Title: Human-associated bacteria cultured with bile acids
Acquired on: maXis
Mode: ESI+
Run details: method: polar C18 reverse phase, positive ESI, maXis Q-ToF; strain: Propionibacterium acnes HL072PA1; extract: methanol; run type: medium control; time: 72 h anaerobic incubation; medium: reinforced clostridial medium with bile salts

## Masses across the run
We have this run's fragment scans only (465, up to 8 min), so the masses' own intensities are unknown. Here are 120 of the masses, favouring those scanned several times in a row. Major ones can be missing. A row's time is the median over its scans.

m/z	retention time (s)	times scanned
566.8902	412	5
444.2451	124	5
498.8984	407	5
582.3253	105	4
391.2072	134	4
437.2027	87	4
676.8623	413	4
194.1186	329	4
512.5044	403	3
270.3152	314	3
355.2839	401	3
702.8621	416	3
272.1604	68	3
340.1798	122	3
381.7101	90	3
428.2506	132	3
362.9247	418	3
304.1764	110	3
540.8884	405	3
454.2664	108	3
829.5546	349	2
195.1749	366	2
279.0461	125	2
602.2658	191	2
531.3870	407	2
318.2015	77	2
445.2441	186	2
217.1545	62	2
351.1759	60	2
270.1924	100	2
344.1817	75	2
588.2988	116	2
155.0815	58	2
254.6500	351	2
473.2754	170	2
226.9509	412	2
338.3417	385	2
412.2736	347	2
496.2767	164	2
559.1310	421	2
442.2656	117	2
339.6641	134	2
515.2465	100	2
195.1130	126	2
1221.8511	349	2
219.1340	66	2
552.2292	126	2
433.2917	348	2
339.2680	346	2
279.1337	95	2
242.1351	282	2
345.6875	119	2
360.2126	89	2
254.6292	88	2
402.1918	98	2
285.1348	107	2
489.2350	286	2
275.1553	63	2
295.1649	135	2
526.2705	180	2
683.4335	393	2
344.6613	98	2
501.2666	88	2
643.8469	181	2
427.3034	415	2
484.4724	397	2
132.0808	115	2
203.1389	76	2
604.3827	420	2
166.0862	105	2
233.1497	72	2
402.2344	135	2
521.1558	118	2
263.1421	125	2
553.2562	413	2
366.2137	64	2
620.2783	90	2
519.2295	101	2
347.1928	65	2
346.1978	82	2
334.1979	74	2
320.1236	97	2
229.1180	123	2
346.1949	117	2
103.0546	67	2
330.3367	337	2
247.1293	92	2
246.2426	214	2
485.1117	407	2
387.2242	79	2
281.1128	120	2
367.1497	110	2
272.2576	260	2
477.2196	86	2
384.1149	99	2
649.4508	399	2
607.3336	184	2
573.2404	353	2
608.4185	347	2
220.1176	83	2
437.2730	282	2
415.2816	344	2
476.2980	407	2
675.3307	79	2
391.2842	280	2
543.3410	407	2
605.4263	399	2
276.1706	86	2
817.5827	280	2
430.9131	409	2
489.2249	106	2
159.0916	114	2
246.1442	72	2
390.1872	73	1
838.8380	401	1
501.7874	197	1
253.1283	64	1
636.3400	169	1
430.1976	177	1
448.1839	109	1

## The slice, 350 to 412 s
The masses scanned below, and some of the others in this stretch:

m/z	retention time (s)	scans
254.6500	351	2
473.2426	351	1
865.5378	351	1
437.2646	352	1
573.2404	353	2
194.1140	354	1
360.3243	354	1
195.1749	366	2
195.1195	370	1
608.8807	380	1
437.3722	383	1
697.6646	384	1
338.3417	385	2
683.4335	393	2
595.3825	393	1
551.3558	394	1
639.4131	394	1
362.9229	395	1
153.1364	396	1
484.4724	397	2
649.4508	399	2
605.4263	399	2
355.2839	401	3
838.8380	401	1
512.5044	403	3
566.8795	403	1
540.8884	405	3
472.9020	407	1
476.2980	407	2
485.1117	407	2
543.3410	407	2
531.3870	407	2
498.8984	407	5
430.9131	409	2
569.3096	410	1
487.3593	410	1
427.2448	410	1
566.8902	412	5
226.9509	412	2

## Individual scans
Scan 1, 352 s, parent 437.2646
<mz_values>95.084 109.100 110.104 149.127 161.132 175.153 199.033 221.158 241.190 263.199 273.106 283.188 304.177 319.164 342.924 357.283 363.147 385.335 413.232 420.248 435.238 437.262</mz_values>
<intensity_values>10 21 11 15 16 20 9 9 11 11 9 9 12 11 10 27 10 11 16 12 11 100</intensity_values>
By mass alone: 109.100 C8H13+.

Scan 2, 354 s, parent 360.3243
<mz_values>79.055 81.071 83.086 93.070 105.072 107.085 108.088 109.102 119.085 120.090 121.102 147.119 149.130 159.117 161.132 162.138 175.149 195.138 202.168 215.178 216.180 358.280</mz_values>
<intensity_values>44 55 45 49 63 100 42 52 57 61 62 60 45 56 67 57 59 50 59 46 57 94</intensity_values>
Best ion formula, uncertain: C24H42NO+. A better scan would help confirm this. Some main peaks are unassigned, so the spectrum may be mixed.

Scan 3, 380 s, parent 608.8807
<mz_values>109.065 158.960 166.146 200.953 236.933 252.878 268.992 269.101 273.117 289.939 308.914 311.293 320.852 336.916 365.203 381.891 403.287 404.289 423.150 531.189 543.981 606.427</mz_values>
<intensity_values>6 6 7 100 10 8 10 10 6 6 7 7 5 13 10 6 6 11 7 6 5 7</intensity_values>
Likely inorganic or metal-containing ion. A better scan would help confirm this. Estimated probability 0.76.

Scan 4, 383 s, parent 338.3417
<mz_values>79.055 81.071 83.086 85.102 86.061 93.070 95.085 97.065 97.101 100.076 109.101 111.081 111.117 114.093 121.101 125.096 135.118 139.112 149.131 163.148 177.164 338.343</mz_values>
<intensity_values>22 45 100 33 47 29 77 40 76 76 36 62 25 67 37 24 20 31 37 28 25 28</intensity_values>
C22H44NO+; most likely C22H43NO as [M+H]+. No structure assigned. Estimated probability 0.95.
Peak formulas, by exact mass:
79.055 C6H7+
81.071 C6H9+
83.086 C6H11+
85.102 C6H13+
86.061 C4H8NO+
93.070 C7H9+
95.085 C7H11+
97.065 C6H9O+
97.101 C7H13+
100.076 C5H10NO+
109.101 C8H13+
111.081 C7H11O+
111.117 C8H15+
121.101 C9H13+
125.096 C8H13O+
139.112 C9H15O+
163.148 C12H19+
177.164 C13H21+
338.343 C22H44NO+ precursor

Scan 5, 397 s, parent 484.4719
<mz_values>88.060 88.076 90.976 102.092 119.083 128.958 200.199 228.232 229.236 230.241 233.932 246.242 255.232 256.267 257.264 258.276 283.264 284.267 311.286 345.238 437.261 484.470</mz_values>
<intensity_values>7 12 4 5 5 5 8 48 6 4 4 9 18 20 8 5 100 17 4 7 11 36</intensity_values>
The ion is C30H62NO3+. A better scan would help confirm this. Estimated probability 0.93.
Peak formulas, by exact mass:
88.076 C4H10NO+
102.092 C5H12NO+
228.232 C14H30NO+
246.242 C14H32NO2+
255.232 C16H31O2+
283.264 C18H35O2+
484.470 C30H62NO3+ precursor

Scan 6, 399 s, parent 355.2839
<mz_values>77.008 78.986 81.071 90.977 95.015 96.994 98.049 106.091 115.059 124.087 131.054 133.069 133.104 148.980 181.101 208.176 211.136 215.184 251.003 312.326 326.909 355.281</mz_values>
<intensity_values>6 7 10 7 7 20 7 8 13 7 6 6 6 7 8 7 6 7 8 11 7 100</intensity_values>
By mass alone: 81.071 C6H9+.

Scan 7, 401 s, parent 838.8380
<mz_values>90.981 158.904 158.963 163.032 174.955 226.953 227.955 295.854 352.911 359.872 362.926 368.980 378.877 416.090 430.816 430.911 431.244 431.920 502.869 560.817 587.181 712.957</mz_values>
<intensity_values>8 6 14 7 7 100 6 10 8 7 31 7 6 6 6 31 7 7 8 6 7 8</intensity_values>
Likely salt cluster ion. A better scan would help confirm this. Estimated probability 0.68.

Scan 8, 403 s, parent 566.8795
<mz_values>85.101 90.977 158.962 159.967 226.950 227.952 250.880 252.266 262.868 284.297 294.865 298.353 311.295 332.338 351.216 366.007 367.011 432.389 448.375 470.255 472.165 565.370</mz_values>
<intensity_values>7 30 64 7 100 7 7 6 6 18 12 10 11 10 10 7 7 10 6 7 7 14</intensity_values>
Likely inorganic or metal-containing ion. A better scan would help confirm this. Estimated probability 0.76.

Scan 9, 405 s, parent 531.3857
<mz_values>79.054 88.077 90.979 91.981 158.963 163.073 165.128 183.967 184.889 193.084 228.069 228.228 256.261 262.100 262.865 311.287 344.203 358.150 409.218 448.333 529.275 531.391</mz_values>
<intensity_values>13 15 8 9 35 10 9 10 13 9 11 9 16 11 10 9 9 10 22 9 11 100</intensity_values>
By mass alone: 165.128 C11H17O+, 79.054 C6H7+.

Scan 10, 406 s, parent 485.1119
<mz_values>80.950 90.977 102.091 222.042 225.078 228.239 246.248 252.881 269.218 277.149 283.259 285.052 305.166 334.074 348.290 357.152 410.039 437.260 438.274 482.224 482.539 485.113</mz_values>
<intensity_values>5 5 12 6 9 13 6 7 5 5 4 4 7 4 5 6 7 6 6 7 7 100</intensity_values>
Best ion formula, uncertain: C23H21F3N2NaO3S+. Another ion of the same compound would help confirm this.

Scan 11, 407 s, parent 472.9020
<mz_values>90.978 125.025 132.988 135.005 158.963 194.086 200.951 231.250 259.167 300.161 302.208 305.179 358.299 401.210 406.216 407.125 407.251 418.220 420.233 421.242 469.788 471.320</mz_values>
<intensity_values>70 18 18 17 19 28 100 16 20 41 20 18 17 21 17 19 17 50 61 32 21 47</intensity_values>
Likely inorganic or metal-containing ion. A better scan would help confirm this. Estimated probability 0.72.

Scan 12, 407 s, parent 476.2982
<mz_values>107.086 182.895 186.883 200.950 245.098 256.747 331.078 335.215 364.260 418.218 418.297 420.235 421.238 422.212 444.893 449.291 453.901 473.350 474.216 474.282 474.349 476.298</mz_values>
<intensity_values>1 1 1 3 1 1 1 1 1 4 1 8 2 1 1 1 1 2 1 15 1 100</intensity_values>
Best ion formula, uncertain: C25H43NNaO6+.

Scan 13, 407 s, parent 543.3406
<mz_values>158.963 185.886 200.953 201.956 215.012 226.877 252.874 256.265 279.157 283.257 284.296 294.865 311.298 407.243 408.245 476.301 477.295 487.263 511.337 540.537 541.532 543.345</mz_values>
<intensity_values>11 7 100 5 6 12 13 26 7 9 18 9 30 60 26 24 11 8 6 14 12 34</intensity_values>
Best ion formula, uncertain: C29H48N2NaO6+. Another ion of the same compound would help confirm this.

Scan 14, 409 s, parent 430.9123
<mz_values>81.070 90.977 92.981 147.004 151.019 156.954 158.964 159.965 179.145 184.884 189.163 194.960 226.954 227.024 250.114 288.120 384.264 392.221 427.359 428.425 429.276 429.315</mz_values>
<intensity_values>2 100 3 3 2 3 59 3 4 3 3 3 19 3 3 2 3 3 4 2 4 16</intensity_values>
Likely salt cluster ion. Estimated probability 0.84.

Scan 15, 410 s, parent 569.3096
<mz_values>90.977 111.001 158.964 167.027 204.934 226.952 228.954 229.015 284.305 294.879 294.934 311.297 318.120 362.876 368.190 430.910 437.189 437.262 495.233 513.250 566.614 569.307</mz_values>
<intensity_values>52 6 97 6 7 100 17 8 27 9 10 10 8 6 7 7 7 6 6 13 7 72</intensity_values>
Best ion formula, uncertain: C31H46NaO8+. A better scan would help confirm this. Some main peaks are unassigned, so the spectrum may be mixed.

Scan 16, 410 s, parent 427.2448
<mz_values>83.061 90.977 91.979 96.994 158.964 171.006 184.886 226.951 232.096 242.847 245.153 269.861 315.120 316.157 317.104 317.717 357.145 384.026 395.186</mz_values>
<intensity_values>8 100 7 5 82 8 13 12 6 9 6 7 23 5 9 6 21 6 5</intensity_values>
Best ion formula, uncertain: C24H36NaO5+. A better scan would help confirm this. Some main peaks are unassigned, so the spectrum may be mixed.

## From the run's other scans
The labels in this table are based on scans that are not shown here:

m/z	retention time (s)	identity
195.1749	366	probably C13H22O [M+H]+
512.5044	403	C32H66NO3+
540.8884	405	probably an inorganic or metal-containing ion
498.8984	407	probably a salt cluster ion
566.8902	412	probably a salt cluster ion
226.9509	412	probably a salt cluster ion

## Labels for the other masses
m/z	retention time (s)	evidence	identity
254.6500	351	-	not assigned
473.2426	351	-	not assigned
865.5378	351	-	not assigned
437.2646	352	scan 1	not assigned
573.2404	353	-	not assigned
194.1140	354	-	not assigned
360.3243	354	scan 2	tentatively C24H42NO+ (the spectrum may be mixed)
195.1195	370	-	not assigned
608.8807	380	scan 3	probably an inorganic or metal-containing ion
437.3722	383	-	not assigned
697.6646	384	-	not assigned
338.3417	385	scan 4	probably C22H43NO [M+H]+
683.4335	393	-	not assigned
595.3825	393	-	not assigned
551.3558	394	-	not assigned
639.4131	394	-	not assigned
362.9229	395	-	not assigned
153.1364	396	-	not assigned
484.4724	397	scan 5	probably C30H62NO3+
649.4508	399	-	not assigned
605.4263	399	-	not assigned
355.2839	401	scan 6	not assigned
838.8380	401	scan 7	probably a salt cluster ion
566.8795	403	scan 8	probably an inorganic or metal-containing ion
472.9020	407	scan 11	probably an inorganic or metal-containing ion
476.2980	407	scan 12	tentatively C25H43NNaO6+
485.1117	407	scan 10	tentatively C23H21F3N2NaO3S+
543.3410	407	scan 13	tentatively C29H48N2NaO6+
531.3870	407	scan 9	not assigned
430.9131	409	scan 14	probably a salt cluster ion
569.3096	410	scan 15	tentatively C31H46NaO8+ (the spectrum may be mixed)
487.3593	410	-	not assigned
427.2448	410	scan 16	tentatively C24H36NaO5+ (the spectrum may be mixed)